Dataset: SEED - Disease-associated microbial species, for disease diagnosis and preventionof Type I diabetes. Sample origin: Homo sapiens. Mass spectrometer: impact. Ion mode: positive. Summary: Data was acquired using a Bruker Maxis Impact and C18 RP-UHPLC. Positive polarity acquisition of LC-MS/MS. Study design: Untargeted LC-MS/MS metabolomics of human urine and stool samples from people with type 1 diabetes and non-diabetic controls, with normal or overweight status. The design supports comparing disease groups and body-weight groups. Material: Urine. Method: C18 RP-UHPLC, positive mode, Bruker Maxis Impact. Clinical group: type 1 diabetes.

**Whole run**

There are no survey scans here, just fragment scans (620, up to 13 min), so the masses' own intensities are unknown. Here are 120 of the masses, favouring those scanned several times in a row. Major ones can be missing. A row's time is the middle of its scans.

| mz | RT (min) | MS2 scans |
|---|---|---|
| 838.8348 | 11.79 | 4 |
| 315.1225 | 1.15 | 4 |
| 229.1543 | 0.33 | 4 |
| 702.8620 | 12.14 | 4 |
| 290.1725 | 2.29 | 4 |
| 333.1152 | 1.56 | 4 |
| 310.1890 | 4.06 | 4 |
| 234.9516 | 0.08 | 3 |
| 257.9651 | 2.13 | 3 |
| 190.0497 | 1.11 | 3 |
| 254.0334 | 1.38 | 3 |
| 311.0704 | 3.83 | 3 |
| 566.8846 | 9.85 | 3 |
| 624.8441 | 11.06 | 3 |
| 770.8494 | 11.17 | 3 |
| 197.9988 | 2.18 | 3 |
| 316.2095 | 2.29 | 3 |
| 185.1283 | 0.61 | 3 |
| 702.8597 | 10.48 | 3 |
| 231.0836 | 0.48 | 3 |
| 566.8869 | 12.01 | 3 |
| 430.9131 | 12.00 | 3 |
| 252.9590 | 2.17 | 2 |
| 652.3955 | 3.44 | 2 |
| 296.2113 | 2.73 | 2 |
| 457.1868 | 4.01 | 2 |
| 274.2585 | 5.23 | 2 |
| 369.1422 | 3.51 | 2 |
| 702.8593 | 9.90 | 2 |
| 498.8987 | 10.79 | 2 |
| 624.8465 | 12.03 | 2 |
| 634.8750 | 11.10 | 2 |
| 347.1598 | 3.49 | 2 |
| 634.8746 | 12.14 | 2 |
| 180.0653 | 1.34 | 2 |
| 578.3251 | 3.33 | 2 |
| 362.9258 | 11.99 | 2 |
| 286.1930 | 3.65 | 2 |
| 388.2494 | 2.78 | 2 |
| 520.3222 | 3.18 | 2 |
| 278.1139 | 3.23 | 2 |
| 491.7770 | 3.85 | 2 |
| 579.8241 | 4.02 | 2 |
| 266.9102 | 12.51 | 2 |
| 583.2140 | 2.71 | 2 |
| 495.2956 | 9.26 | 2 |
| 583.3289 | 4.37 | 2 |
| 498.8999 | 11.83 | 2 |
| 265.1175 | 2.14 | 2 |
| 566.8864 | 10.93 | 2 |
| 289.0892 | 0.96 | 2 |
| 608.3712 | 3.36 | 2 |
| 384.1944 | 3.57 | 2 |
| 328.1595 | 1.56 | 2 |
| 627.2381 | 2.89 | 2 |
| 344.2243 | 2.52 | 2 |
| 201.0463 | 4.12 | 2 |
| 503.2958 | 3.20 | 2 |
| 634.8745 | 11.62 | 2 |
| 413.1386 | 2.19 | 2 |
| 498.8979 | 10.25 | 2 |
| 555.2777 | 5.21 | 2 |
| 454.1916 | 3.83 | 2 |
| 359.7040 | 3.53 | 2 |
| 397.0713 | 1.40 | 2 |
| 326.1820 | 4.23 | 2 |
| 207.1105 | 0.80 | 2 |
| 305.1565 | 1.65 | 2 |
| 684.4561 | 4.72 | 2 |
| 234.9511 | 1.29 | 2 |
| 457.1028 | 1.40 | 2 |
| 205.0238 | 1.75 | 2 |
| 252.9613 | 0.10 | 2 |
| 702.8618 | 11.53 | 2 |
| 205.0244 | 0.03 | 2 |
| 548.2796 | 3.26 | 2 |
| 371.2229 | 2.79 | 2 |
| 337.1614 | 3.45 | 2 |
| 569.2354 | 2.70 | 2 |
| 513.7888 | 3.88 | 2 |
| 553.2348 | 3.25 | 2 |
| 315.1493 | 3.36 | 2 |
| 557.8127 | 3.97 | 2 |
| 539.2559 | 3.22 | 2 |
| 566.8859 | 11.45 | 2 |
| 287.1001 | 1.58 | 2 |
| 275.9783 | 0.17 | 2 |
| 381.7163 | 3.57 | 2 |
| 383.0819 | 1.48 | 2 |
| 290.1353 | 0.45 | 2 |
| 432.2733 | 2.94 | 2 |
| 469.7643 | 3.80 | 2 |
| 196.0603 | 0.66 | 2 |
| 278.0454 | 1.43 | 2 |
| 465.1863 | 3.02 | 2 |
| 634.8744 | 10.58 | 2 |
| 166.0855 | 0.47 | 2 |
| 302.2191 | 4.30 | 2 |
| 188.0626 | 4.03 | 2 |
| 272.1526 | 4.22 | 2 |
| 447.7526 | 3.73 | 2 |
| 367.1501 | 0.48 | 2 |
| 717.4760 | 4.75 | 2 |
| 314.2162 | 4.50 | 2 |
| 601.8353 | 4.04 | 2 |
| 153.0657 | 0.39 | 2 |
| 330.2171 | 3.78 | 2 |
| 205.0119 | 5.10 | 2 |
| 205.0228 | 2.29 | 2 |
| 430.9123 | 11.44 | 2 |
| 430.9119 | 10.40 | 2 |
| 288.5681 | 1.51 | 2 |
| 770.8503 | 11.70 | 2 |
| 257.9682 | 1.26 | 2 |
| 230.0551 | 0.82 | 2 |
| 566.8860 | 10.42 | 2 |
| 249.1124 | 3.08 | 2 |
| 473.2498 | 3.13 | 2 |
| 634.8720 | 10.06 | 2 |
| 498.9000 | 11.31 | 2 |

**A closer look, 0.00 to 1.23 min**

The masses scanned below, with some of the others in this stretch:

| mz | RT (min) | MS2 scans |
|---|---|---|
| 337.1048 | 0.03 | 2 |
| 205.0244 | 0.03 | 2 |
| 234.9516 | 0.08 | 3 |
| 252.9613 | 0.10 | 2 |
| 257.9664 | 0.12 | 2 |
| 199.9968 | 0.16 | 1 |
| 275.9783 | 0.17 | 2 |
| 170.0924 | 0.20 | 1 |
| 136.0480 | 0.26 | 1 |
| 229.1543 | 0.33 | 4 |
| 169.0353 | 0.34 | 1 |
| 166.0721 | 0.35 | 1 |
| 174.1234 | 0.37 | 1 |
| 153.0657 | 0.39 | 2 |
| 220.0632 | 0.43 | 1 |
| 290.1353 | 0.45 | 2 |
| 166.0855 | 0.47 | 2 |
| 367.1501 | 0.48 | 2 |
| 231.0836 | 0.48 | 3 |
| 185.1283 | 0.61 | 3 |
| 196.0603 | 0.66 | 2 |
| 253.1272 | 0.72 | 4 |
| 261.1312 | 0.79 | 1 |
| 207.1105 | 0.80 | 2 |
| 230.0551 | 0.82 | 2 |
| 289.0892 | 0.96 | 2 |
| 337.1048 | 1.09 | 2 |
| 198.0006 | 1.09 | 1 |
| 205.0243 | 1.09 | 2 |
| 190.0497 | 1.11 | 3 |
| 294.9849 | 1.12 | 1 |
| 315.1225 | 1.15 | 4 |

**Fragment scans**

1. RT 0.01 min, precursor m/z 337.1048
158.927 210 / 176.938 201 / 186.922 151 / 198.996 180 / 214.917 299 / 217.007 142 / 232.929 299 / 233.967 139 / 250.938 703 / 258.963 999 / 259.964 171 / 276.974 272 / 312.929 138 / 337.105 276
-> Tentative composition C18H18NaO5+. This ion alone may not settle the call. Some main peaks are unassigned, so the spectrum may be mixed.

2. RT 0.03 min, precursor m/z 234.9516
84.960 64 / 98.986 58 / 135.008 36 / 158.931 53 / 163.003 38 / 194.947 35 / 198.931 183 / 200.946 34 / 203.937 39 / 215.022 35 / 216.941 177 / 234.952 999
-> Likely inorganic or metal-containing ion.

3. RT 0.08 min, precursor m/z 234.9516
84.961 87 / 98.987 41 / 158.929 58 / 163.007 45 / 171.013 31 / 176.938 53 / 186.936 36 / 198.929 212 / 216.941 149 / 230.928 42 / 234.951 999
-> Likely inorganic or metal-containing ion.

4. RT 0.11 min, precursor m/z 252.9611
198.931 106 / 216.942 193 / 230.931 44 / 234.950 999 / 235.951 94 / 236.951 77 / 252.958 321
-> Likely inorganic or metal-containing ion.

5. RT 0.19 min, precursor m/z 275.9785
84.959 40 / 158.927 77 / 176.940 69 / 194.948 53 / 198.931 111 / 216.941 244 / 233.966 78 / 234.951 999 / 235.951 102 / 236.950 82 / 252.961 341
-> Likely inorganic or metal-containing ion.

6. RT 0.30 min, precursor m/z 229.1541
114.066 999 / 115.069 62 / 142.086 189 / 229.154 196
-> Tentative composition C11H21N2O3+. This scan alone may not settle the call.
Annotated peaks:
- 142.086 C7H12NO2+ (loss of C4H9NO)
- 229.154 precursor

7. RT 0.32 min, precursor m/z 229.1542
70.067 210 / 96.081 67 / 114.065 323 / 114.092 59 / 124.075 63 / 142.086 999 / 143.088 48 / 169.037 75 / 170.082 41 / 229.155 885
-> Tentatively Tmap, CC(C(=O)N1CCCC1C(=O)[O-])[N+](C)(C)C (C11H21N2O3, [M]+). This scan alone may not settle the call.
Structure candidates, most likely first:
- Tmap, CC(C(=O)N1CCCC1C(=O)[O-])[N+](C)(C)C as [M]+ 58%
- C[N+](C)(C)CCC(=O)N1CCCC1C(=O)O as [M]+ (in silico) 3%
- something else 39%
Annotated peaks:
- 70.067 C4H8N+
- 96.081 C6H10N+
- 114.092 C6H12NO+
- 124.075 C7H10NO+
- 142.086 C7H12NO2+ (loss of C4H9NO)
- 170.082 C8H12NO3+ (loss of C3H9N)
- 229.155 precursor

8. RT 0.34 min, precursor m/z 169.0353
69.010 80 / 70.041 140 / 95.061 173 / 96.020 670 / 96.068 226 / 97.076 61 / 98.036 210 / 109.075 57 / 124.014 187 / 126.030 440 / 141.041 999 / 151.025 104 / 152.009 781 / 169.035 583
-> Tentative: Uric acid (C5H4N4O3, [M+H]+), [nH]1c(=O)[nH]c(=O)c2[nH]c(=O)[nH]c12, or a close isomer. (Imidazopyrimidines).
Annotated peaks:
- 96.020 C3H2N3O+ (loss of C2H3NO2)
- 98.036 C3H4N3O+ (loss of C2HNO2)
- 124.014 C4H2N3O2+ (loss of CH3NO)
- 126.030 C4H4N3O2+ (loss of HNCO)
- 141.041 C4H5N4O2+ (loss of CO)
- 151.025 C5H3N4O2+ (loss of H2O)
- 169.035 precursor

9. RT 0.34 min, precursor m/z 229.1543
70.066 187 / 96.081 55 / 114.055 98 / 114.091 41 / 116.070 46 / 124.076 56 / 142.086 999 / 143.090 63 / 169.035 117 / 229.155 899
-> Tentatively Tmap, CC(C(=O)N1CCCC1C(=O)[O-])[N+](C)(C)C (C11H21N2O3, [M]+).
Structure candidates, most likely first:
- Tmap, CC(C(=O)N1CCCC1C(=O)[O-])[N+](C)(C)C as [M]+ 67%
- C[N+](C)(C)CCC(=O)N1CCCC1C(=O)O as [M]+ (in silico) 3%
- something else 30%
Annotated peaks:
- 70.066 C4H8N+
- 96.081 C6H10N+
- 114.055 C5H8NO2+
- 114.091 C6H12NO+
- 116.070 C5H10NO2+
- 124.076 C7H10NO+
- 142.086 C7H12NO2+ (loss of C4H9NO)
- 229.155 precursor

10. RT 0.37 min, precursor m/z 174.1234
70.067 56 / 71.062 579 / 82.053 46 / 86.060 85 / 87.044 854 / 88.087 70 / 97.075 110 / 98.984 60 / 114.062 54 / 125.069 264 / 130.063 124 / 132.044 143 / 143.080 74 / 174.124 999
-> Likely formula C7H15N3O2 ([M+H]+, ion C7H16N3O2+). Likely class: Carboxylic acids and derivatives.
Annotated peaks:
- 71.062 C3H7N2+
- 86.060 C4H8NO+ (loss of C3H8N2O)
- 87.044 C4H7O2+ (loss of C3H9N3)
- 88.087 C3H10N3+ (loss of C4H6O2)
- 97.075 C5H9N2+ (loss of C2H7NO2)
- 125.069 C6H9N2O+
- 130.063 C4H8N3O2+ (loss of C3H8)
- 143.080 C6H11N2O2+ (loss of CH5N)
- 174.124 precursor

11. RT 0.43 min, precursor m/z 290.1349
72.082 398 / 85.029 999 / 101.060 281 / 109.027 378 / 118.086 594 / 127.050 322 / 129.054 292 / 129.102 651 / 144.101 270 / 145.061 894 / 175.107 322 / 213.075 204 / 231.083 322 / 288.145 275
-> Likely formula C11H19N3O6 ([M+H]+, ion C11H20N3O6+).
Structure candidates for C11H19N3O6 [M+H]+, most likely first:
- Asp-Gly-Val, CC(C)C(NC(=O)CNC(=O)C(N)CC(=O)O)C(=O)O 8%
- CC(C)C(NC(=O)CNC(=O)CC(N)C(=O)O)C(=O)O (in silico) 3%
- something else 89%
Annotated peaks:
- 72.082 C4H10N+
- 85.029 C4H5O2+
- 101.060 C5H9O2+
- 118.086 C5H12NO2+
- 127.050 C5H7N2O2+
- 129.054 C6H9O3+
- 129.102 C6H13N2O+
- 144.101 C7H14NO2+
- 145.061 C5H9N2O3+
- 175.107 C7H15N2O3+
- 213.075 C10H13O5+ (loss of CH7N3O)

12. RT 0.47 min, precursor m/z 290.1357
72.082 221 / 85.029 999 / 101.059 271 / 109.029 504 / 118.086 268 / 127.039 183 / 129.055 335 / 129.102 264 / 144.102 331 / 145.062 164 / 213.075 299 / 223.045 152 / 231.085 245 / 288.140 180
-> Likely formula C11H19N3O6 ([M+H]+, ion C11H20N3O6+). This scan alone may not settle the call.
Annotated peaks:
- 72.082 C4H10N+
- 85.029 C4H5O2+
- 101.059 C5H9O2+
- 109.029 C6H5O2+
- 118.086 C5H12NO2+
- 127.039 C6H7O3+
- 129.055 C6H9O3+
- 129.102 C6H13N2O+
- 144.102 C7H14NO2+
- 145.062 C5H9N2O3+
- 213.075 C10H13O5+ (loss of CH7N3O)
- 231.085 C10H15O6+ (loss of CH5N3)

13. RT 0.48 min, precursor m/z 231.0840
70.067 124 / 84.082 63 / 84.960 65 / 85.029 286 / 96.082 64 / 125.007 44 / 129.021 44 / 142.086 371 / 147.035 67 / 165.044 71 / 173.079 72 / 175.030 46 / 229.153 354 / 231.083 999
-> Fragments with one fitting formula: 96.082 C6H10N+, 84.082 C5H10N+, 70.067 C4H8N+.

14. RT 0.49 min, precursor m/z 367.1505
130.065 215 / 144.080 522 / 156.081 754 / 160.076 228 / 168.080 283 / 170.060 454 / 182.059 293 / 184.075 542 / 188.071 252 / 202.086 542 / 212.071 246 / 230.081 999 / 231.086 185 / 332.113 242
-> Losses from the precursor: H2O + NH3 to 332.113. Ranked ion formulas (unconfirmed): C17H23N2O7+, score 0.57; C18H27N2O2S2+, score 0.14. If C17H23N2O7+: peaks explained: 332.113 C17H18NO6+, 230.081 C13H12NO3+, 202.086 C12H12NO2+, 188.071 C11H10NO2+, 182.059 C12H8NO+, 170.060 C11H8NO+, 168.080 C12H10N+, 160.076 C10H10NO+, 156.081 C11H10N+, 144.080 C10H10N+, 130.065 C9H8N+.

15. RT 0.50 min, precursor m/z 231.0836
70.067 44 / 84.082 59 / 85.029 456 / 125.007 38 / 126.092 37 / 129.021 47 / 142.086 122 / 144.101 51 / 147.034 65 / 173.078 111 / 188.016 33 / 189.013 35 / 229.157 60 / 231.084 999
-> Fragments with one fitting formula: 84.082 C5H10N+, 70.067 C4H8N+.

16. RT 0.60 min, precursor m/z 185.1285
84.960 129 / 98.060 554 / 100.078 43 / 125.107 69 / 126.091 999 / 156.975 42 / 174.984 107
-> [M+H]+ of C9H16N2O2, probably N-[3-(2-oxopyrrolidin-1-yl)propyl]acetamide, CC(=O)NCCCN1CCCC1=O.
Structure candidates for C9H16N2O2 [M+H]+, most likely first:
- N-[3-(2-oxopyrrolidin-1-yl)propyl]acetamide, CC(=O)NCCCN1CCCC1=O 73%
- something else 27%
Annotated peaks:
- 98.060 C5H8NO+ (loss of C4H9NO)
- 100.078 C5H10NO+ (loss of C4H7NO)
- 125.107 C7H13N2+ (loss of C2H4O2)
- 126.091 C7H12NO+ (loss of C2H5NO)

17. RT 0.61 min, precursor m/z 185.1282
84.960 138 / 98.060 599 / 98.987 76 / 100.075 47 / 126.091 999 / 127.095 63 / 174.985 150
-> [M+H]+ of C9H16N2O2, probably N-[3-(2-oxopyrrolidin-1-yl)propyl]acetamide, CC(=O)NCCCN1CCCC1=O.
Structure candidates for C9H16N2O2 [M+H]+, most likely first:
- N-[3-(2-oxopyrrolidin-1-yl)propyl]acetamide, CC(=O)NCCCN1CCCC1=O 73%
- something else 27%
Annotated peaks:
- 98.060 C5H8NO+ (loss of C4H9NO)
- 100.075 C5H10NO+ (loss of C4H7NO)
- 126.091 C7H12NO+ (loss of C2H5NO)

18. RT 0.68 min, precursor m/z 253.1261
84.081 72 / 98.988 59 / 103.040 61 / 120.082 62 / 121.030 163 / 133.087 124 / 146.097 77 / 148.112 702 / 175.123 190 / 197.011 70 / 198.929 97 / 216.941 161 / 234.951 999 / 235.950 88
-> Fragments with one fitting formula: 84.081 C5H10N+.

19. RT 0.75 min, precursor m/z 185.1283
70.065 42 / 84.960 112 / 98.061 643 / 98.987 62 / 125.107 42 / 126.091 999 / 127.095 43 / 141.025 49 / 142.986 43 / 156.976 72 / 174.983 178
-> [M+H]+ of C9H16N2O2, probably N-[3-(2-oxopyrrolidin-1-yl)propyl]acetamide, CC(=O)NCCCN1CCCC1=O.
Structure candidates for C9H16N2O2 [M+H]+, most likely first:
- N-[3-(2-oxopyrrolidin-1-yl)propyl]acetamide, CC(=O)NCCCN1CCCC1=O 73%
- something else 27%
Annotated peaks:
- 70.065 C4H8N+ pyrrolinium (proline/pyrrolidine immonium)
- 98.061 C5H8NO+ (loss of C4H9NO)
- 125.107 C7H13N2+ (loss of C2H4O2)
- 126.091 C7H12NO+ (loss of C2H5NO)

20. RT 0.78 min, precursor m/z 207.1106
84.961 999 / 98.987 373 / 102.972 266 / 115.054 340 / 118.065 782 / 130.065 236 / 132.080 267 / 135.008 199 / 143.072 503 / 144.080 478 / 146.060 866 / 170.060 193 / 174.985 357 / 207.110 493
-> Tentative composition C9H16N2NaO2+. This ion alone may not settle the call. Some main peaks are unassigned, so the spectrum may be mixed.

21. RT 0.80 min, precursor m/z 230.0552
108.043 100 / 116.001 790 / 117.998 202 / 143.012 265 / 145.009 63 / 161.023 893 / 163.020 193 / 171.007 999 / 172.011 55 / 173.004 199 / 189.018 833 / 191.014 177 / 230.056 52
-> Tentatively Amiloride, NC(N)=NC(=O)c1nc(Cl)c(N)nc1N (C6H8ClN7O, [M+H]+). Likely class: Diazines.
Structure candidates for C6H8ClN7O [M+H]+, most likely first:
- Amiloride, NC(N)=NC(=O)c1nc(Cl)c(N)nc1N 53%
- N=NCNC(=O)c1nc(Cl)c(N)nc1N 7%
- something else 40%
Annotated peaks:
- 116.001 C3H3ClN3+
- 143.012 C4H4ClN4+ (loss of C2H5N3O)
- 161.023 C4H6ClN4O+ (loss of C2H3N3)
- 171.007 C5H4ClN4O+ (loss of CH5N3)
- 230.056 precursor

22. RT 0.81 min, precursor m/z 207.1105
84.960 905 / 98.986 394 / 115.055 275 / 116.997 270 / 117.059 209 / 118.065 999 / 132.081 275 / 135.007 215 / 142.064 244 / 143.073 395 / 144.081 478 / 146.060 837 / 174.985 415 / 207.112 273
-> Tentative composition C9H16N2NaO2+. This ion alone may not settle the call. Some main peaks are unassigned, so the spectrum may be mixed.

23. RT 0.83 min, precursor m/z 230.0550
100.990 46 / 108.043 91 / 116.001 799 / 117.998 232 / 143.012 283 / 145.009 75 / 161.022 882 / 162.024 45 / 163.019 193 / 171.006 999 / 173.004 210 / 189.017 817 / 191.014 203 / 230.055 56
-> Tentatively Amiloride, NC(N)=NC(=O)c1nc(Cl)c(N)nc1N (C6H8ClN7O, [M+H]+). Likely class: Diazines.
Structure candidates for C6H8ClN7O [M+H]+, most likely first:
- Amiloride, NC(N)=NC(=O)c1nc(Cl)c(N)nc1N 53%
- N=NCNC(=O)c1nc(Cl)c(N)nc1N 7%
- something else 40%
Annotated peaks:
- 100.990 C3H2ClN2+
- 116.001 C3H3ClN3+
- 143.012 C4H4ClN4+ (loss of C2H5N3O)
- 161.022 C4H6ClN4O+ (loss of C2H3N3)
- 171.006 C5H4ClN4O+ (loss of CH5N3)
- 230.055 precursor

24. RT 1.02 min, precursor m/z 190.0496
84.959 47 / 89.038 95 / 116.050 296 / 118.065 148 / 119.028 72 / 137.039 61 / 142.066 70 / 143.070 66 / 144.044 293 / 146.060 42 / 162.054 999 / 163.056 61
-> [M+H]+ of C10H7NO3, probably Kynurenic acid, O=C(O)c1cc(=O)c2ccccc2[nH]1. Likely class: Quinolines and derivatives.
Structure candidates for C10H7NO3 [M+H]+, most likely first:
- Kynurenic acid, O=C(O)c1cc(=O)c2ccccc2[nH]1 76%
- 8-hydroxy-2-quinolinecarboxylic acid, O=C(O)c1ccc2cccc(O)c2n1 5%
- something else 19%
Annotated peaks:
- 89.038 C7H5+
- 116.050 C8H6N+ (loss of C2H2O3)
- 118.065 C8H8N+ (loss of C2O3)
- 144.044 C9H6NO+ (loss of CH2O2)
- 146.060 C9H8NO+ (loss of CO2)
- 162.054 C9H8NO2+ (loss of CO)

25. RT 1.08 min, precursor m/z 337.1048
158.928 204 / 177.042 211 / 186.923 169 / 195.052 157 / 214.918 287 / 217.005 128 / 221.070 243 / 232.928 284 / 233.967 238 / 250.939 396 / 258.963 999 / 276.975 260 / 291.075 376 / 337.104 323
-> Tentative composition C18H18NaO5+. This ion alone may not settle the call. Some main peaks are unassigned, so the spectrum may be mixed.

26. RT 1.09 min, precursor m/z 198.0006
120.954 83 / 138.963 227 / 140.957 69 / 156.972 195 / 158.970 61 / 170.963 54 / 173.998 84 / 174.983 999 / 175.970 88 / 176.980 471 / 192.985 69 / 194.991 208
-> Likely inorganic or metal-containing ion.

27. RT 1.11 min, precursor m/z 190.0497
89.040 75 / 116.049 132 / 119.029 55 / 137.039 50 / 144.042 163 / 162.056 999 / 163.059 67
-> [M+H]+ of C10H7NO3, probably Kynurenic acid, O=C(O)c1cc(=O)c2ccccc2[nH]1. Likely class: Quinolines and derivatives.
Structure candidates for C10H7NO3 [M+H]+, most likely first:
- Kynurenic acid, O=C(O)c1cc(=O)c2ccccc2[nH]1 78%
- 8-hydroxy-2-quinolinecarboxylic acid, O=C(O)c1ccc2cccc(O)c2n1 5%
- something else 17%
Annotated peaks:
- 89.040 C7H5+
- 116.049 C8H6N+ (loss of C2H2O3)
- 162.056 C9H8NO2+ (loss of CO)

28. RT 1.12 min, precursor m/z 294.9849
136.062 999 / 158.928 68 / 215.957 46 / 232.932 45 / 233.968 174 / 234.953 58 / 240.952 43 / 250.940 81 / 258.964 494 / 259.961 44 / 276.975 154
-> Tentatively Zoledronate, O=P(O)(O)C(O)(Cn1ccnc1)P(=O)(O)O (C5H10N2O7P2, [M+Na]+).
Structure candidates for C5H10N2O7P2 [M+Na]+, most likely first:
- Zoledronate, O=P(O)(O)C(O)(Cn1ccnc1)P(=O)(O)O 67%
- something else 33%
Annotated peaks:
- 136.062 C4H10NO4+
- 215.957 C4H5NNaO4P2+ (loss of CH5NO3)
- 233.968 C4H7NNaO5P2+ (loss of CH3NO2)
- 234.953 C4H6NaO6P2+ (loss of CH4N2O)
- 276.975 C5H8N2NaO6P2+ (loss of H2O)

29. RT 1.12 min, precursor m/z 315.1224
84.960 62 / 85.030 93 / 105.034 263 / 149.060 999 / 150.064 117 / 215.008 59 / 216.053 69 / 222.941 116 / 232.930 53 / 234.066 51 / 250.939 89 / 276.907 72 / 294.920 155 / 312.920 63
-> Tentatively Diethylene glycol dibenzoate, O=C(OCCOCCOC(=O)c1ccccc1)c1ccccc1 (C18H18O5, [M+H]+). This scan alone may not settle the call.
Structure candidates for C18H18O5 [M+H]+, most likely first:
- Diethylene glycol dibenzoate, O=C(OCCOCCOC(=O)c1ccccc1)c1ccccc1 66%
- 2-[2-(2-benzoyloxyethoxy)ethyl]benzoic acid, O=C(OCCOCCc1ccccc1C(=O)O)c1ccccc1 3%
- something else 31%
Annotated peaks:
- 85.030 C4H5O2+
- 105.034 C7H5O+
- 149.060 C9H9O2+

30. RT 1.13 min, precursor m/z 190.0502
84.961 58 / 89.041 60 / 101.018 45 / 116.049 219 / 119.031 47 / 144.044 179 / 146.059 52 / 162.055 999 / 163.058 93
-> [M+H]+ of C10H7NO3, probably Kynurenic acid, O=C(O)c1cc(=O)c2ccccc2[nH]1. Likely class: Quinolines and derivatives.
Structure candidates for C10H7NO3 [M+H]+, most likely first:
- Kynurenic acid, O=C(O)c1cc(=O)c2ccccc2[nH]1 78%
- 8-hydroxy-2-quinolinecarboxylic acid, O=C(O)c1ccc2cccc(O)c2n1 5%
- something else 17%
Annotated peaks:
- 89.041 C7H5+
- 116.049 C8H6N+ (loss of C2H2O3)
- 144.044 C9H6NO+ (loss of CH2O2)
- 146.059 C9H8NO+ (loss of CO2)
- 162.055 C9H8NO2+ (loss of CO)

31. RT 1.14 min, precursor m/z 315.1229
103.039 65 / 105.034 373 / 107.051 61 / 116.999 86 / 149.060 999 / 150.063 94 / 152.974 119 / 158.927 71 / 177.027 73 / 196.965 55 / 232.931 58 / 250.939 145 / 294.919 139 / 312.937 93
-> [M+H]+ of C18H18O5, probably Diethylene glycol dibenzoate, O=C(OCCOCCOC(=O)c1ccccc1)c1ccccc1.
Structure candidates for C18H18O5 [M+H]+, most likely first:
- Diethylene glycol dibenzoate, O=C(OCCOCCOC(=O)c1ccccc1)c1ccccc1 71%
- something else 29%
Annotated peaks:
- 103.039 C4H7O3+
- 105.034 C7H5O+ benzoyl
- 107.051 C7H7O+
- 149.060 C9H9O2+

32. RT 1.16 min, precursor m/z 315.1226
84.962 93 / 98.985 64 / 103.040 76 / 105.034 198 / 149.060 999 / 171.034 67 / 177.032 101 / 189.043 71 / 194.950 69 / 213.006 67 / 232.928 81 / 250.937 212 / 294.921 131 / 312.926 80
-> Tentatively Diethylene glycol dibenzoate, O=C(OCCOCCOC(=O)c1ccccc1)c1ccccc1 (C18H18O5, [M+H]+). This scan alone may not settle the call.
Structure candidates for C18H18O5 [M+H]+, most likely first:
- Diethylene glycol dibenzoate, O=C(OCCOCCOC(=O)c1ccccc1)c1ccccc1 64%
- something else 36%
Annotated peaks:
- 103.040 C4H7O3+
- 105.034 C7H5O+
- 149.060 C9H9O2+

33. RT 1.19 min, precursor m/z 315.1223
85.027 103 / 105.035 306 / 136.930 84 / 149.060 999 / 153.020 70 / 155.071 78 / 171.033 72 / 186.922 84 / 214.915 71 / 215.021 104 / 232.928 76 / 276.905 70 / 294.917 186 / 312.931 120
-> Tentatively Diethylene glycol dibenzoate, O=C(OCCOCCOC(=O)c1ccccc1)c1ccccc1 (C18H18O5, [M+H]+).
Structure candidates for C18H18O5 [M+H]+, most likely first:
- Diethylene glycol dibenzoate, O=C(OCCOCCOC(=O)c1ccccc1)c1ccccc1 61%
- something else 39%
Annotated peaks:
- 85.027 C4H5O2+
- 105.035 C7H5O+
- 149.060 C9H9O2+
- 155.071 C8H11O3+

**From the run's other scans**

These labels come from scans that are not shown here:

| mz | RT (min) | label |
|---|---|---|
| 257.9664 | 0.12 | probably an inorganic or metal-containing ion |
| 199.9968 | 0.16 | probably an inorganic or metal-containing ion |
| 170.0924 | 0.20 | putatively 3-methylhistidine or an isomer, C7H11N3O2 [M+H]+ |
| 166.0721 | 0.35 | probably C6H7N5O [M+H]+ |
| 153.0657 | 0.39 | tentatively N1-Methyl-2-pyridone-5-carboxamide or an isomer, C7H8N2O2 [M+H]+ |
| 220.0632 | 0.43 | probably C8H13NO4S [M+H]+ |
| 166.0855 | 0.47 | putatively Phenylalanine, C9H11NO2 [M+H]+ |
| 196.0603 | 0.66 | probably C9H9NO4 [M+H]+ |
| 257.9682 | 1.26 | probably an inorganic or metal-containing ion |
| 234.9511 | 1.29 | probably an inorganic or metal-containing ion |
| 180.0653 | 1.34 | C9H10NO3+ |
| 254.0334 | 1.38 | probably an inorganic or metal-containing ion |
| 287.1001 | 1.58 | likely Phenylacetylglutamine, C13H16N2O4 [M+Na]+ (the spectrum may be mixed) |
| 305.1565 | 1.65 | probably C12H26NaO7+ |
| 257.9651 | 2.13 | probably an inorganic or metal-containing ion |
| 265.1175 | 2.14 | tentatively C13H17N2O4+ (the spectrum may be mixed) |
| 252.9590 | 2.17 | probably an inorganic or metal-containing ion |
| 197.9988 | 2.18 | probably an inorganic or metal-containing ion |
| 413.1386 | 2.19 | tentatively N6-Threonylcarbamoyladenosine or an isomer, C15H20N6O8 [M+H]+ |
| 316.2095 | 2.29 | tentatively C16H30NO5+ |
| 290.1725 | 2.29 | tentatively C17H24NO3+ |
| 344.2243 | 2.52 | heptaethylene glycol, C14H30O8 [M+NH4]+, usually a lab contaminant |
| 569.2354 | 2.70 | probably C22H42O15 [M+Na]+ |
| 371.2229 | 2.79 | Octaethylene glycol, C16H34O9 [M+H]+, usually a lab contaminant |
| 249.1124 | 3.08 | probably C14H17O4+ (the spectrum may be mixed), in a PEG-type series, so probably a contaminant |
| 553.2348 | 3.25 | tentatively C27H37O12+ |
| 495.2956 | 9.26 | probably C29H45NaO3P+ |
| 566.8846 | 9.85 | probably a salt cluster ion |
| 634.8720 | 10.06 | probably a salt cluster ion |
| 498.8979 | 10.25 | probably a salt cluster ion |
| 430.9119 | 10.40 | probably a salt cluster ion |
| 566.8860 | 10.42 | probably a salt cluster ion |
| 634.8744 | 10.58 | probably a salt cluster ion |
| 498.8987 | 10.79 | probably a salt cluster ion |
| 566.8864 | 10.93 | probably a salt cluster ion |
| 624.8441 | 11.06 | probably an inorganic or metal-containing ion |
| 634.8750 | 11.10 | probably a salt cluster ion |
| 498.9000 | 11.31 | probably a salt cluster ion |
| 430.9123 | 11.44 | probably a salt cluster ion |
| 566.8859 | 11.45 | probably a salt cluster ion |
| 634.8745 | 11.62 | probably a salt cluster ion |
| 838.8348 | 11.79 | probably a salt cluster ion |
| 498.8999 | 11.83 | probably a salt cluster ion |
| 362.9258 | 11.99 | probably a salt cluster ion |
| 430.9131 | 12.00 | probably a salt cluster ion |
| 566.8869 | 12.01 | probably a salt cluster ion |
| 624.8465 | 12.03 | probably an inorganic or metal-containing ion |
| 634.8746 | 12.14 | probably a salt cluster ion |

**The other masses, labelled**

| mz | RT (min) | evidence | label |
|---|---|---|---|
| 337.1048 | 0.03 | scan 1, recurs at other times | tentatively C18H18NaO5+ (the spectrum may be mixed) (perhaps background, or a peak's tail) |
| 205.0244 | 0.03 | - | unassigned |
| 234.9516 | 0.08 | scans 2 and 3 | probably an inorganic or metal-containing ion |
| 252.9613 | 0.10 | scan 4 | probably an inorganic or metal-containing ion |
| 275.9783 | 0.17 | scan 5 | probably an inorganic or metal-containing ion |
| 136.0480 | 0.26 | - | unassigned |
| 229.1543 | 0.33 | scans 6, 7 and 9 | tentatively Tmap, C11H21N2O3 [M]+ |
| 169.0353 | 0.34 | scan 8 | tentatively Uric acid or an isomer, C5H4N4O3 [M+H]+ |
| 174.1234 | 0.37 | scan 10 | probably C7H15N3O2 [M+H]+ |
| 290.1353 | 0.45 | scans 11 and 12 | probably C11H19N3O6 [M+H]+ |
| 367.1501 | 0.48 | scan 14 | unassigned |
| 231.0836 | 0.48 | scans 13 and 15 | unassigned |
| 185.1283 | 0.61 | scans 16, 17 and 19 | likely N-[3-(2-oxopyrrolidin-1-yl)propyl]acetamide, C9H16N2O2 [M+H]+ |
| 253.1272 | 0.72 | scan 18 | unassigned |
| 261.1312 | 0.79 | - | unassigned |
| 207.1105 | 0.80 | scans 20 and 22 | tentatively C9H16N2NaO2+ (the spectrum may be mixed) |
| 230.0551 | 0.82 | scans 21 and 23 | tentatively Amiloride, C6H8ClN7O [M+H]+ |
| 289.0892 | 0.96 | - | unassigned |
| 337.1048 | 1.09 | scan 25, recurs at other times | tentatively C18H18NaO5+ (the spectrum may be mixed) (perhaps background, or a peak's tail) |
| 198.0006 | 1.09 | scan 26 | probably an inorganic or metal-containing ion |
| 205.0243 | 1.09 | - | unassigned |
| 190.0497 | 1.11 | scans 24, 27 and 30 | likely Kynurenic acid, C10H7NO3 [M+H]+ |
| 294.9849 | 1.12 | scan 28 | tentatively Zoledronate, C5H10N2O7P2 [M+Na]+ |
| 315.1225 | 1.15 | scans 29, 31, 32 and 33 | likely Diethylene glycol dibenzoate, C18H18O5 [M+H]+, usually a lab contaminant |
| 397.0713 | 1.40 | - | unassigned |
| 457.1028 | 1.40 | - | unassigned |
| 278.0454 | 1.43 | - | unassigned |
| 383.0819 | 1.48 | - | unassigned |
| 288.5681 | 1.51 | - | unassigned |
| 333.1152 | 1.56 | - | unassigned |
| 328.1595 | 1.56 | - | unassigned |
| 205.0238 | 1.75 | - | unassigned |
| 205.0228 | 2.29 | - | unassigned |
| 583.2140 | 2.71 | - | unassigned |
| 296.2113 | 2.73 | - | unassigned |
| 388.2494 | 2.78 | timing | probably [M+NH4]+ of the molecule that gives 371.2229 (Octaethylene glycol), usually a lab contaminant |
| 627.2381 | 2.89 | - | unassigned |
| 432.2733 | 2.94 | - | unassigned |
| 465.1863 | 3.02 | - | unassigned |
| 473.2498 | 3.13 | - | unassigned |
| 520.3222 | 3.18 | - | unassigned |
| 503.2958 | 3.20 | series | likely a PEG-type polymer or detergent, one of a series 44.026 Da apart in neutral mass |
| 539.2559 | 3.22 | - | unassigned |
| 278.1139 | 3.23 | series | likely a PEG-type polymer or detergent, one of a series 44.026 Da apart in neutral mass |
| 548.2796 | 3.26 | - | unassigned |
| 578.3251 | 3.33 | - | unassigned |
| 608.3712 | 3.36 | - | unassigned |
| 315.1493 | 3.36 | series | likely a PEG-type polymer or detergent, one of a series 44.026 Da apart in neutral mass |
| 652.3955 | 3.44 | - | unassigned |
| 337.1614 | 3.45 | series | likely a PEG-type polymer or detergent, one of a series 44.026 Da apart in neutral mass |
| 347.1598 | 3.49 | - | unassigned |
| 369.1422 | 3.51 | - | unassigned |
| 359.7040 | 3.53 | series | likely a PEG-type polymer or detergent, one of a series 44.026 Da apart in neutral mass |
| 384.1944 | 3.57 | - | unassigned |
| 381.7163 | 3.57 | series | likely a PEG-type polymer or detergent, one of a series 44.026 Da apart in neutral mass |
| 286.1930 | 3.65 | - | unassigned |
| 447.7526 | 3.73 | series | likely a PEG-type polymer or detergent, one of a series 44.026 Da apart in neutral mass |
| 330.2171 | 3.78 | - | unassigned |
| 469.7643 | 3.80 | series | likely a PEG-type polymer or detergent, one of a series 44.026 Da apart in neutral mass |
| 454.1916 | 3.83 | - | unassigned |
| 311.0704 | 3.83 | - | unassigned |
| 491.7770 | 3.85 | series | likely a PEG-type polymer or detergent, one of a series 44.026 Da apart in neutral mass |
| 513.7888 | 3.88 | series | likely a PEG-type polymer or detergent, one of a series 44.026 Da apart in neutral mass |
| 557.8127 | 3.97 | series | likely a PEG-type polymer or detergent, one of a series 44.026 Da apart in neutral mass |
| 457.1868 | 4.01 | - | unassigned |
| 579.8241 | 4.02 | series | likely a PEG-type polymer or detergent, one of a series 44.026 Da apart in neutral mass |
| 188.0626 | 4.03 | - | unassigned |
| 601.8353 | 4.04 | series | likely a PEG-type polymer or detergent, one of a series 44.026 Da apart in neutral mass |
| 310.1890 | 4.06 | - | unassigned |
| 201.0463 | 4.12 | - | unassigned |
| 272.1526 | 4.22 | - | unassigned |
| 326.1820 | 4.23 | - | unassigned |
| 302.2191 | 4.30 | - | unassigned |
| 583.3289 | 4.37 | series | likely a PEG-type polymer or detergent, one of a series 44.026 Da apart in neutral mass |
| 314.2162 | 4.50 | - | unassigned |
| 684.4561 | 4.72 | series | likely a PEG-type polymer or detergent, one of a series 44.026 Da apart in neutral mass |
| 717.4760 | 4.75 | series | likely a PEG-type polymer or detergent, one of a series 44.026 Da apart in neutral mass |
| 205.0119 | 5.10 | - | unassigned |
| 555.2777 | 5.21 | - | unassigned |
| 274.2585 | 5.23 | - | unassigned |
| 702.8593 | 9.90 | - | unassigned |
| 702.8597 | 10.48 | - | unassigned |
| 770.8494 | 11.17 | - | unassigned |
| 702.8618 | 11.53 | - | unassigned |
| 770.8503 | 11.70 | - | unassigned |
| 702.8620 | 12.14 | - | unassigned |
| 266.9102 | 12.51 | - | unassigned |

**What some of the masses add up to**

- At 2.79 min, 2 masses probably come from one molecule, Octaethylene glycol (C16H34O9), usually a lab contaminant: 371.2229 [M+H]+ and 388.2494 [M+NH4]+.